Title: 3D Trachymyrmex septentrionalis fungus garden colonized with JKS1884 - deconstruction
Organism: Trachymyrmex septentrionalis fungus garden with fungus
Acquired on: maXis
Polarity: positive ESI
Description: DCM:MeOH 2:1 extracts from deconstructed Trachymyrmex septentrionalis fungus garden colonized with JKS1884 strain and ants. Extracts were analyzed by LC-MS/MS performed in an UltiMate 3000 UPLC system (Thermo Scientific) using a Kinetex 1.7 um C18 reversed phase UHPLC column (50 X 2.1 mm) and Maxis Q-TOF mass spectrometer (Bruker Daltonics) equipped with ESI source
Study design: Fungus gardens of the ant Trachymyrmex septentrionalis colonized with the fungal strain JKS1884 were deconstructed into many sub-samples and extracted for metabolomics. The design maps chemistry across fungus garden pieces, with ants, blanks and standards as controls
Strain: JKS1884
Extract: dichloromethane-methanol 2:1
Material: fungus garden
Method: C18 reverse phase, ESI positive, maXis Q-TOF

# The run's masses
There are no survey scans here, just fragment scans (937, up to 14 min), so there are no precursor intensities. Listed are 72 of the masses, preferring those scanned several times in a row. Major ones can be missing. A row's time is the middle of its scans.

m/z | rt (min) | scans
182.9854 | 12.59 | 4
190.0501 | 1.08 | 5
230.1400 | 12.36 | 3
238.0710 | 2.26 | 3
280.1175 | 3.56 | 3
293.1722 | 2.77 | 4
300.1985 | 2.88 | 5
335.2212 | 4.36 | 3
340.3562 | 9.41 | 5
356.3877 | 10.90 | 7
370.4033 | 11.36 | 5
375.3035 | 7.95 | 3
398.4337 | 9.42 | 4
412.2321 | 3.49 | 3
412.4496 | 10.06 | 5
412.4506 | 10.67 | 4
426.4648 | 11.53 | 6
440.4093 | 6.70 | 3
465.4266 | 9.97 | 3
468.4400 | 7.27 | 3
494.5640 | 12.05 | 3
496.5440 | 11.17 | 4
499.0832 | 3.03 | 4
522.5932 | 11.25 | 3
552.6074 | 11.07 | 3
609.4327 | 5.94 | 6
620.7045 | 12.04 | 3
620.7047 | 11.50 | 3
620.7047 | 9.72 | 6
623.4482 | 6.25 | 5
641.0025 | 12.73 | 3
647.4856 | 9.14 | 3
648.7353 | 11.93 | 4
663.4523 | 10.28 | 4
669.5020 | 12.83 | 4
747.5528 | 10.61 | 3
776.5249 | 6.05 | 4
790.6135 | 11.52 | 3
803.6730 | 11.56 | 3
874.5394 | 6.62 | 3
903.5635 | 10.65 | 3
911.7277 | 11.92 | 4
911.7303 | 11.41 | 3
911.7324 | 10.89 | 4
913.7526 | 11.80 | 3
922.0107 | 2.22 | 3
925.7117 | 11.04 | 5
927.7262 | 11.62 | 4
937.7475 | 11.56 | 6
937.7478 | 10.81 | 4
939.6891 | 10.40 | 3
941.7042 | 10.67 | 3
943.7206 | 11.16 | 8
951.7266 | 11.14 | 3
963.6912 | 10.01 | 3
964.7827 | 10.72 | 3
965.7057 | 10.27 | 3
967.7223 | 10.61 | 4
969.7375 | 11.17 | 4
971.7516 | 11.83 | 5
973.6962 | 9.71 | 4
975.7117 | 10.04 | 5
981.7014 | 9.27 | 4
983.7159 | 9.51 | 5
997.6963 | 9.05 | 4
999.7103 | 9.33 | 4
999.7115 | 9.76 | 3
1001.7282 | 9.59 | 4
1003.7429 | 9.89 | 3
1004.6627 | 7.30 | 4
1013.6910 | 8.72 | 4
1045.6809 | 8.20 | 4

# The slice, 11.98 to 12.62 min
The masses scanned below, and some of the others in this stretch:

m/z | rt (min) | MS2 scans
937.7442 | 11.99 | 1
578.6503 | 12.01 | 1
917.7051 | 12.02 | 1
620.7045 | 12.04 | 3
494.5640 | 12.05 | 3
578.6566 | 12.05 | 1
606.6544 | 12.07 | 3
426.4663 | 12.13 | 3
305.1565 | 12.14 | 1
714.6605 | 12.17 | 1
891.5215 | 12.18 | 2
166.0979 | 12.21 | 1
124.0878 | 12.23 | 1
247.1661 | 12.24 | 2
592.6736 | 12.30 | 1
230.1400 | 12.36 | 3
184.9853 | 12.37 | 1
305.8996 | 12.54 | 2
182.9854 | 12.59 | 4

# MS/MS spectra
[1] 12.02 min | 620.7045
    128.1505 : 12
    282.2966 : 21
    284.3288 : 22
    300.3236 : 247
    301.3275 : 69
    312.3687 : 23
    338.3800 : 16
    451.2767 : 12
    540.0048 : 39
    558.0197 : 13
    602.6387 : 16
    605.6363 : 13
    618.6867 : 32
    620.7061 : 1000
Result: Reads as inorganic or metal-containing ion. This scan alone may not settle the call. Confidence 0.74.

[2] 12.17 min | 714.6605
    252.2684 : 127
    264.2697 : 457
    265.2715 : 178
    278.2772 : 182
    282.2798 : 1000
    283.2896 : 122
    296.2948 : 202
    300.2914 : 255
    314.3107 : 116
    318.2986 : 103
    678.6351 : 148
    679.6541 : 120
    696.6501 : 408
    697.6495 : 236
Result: Losses from the precursor: H2O to 696.6501. Formula candidates: C43H88NO6+ 0.94. Under C43H88NO6+: fragment formulas: 696.6501 C43H86NO5+, 300.2914 C18H38NO2+, 296.2948 C19H38NO+, 282.2798 C18H36NO+, 264.2697 C18H34N+, 252.2684 C17H34N+. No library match.

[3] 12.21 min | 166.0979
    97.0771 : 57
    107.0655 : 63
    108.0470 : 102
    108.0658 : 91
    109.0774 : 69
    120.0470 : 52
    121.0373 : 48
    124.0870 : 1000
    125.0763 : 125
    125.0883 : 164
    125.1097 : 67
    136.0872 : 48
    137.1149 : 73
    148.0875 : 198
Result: Ion C8H12N3O+, likely [M+H]+ of C8H11N3O; structure open. This scan alone may not settle the call. Confidence 0.72.
Peaks:
- 97.0771 C5H9N2+
- 124.0870 C6H10N3+
- 136.0872 C7H10N3+
- 148.0875 C8H10N3+

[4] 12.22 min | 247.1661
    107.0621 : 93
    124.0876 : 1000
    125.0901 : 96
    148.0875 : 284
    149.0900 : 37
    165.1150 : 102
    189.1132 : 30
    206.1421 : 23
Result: Ion formula probably C12H19N6+. Confidence 0.74.
Peaks:
- 124.0876 C6H10N3+
- 148.0875 C8H10N3+

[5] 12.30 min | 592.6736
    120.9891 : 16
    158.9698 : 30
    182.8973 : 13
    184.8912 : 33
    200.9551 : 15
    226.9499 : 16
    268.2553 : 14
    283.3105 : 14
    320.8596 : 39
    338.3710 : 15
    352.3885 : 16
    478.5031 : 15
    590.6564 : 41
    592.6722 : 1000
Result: Reads as inorganic or metal-containing ion. Confidence 0.65.

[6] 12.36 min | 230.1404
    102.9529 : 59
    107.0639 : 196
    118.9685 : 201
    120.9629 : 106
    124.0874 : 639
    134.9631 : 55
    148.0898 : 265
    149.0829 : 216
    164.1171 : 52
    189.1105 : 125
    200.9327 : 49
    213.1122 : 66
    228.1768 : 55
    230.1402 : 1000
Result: Ion formula C12H16N5+; adduct and structure open. This scan alone may not settle the call.

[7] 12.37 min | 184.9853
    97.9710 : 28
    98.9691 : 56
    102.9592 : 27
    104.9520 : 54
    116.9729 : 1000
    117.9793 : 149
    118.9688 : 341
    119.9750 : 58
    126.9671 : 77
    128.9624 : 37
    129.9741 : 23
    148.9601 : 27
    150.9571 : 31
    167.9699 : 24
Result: Reads as inorganic or metal-containing ion. Confidence 0.80.

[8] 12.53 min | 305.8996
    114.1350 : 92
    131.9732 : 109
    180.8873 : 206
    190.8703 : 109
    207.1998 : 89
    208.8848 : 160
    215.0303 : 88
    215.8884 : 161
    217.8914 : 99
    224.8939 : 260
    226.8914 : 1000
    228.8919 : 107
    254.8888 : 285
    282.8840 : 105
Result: Reads as inorganic or metal-containing ion. Confidence 0.65.

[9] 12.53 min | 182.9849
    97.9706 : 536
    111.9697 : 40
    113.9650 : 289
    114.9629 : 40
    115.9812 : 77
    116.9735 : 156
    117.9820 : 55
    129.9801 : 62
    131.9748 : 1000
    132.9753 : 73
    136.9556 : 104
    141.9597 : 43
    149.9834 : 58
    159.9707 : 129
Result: Reads as inorganic or metal-containing ion. Confidence 0.80.

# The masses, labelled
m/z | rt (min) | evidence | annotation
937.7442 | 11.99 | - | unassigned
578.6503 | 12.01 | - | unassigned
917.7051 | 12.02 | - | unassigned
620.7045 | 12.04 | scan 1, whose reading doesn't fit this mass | unassigned
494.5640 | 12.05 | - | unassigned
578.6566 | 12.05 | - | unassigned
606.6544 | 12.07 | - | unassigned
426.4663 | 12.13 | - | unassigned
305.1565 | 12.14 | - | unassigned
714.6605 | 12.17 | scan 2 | unassigned
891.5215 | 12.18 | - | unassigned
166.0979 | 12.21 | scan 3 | probably C8H11N3O [M+H]+
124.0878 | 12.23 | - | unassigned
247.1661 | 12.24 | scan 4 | tentatively C12H19N6+
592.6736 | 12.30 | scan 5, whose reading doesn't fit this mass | unassigned
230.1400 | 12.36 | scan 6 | probably C12H16N5+
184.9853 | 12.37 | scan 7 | probably an inorganic or metal-containing ion
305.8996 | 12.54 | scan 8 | probably an inorganic or metal-containing ion
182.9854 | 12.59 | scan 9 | probably an inorganic or metal-containing ion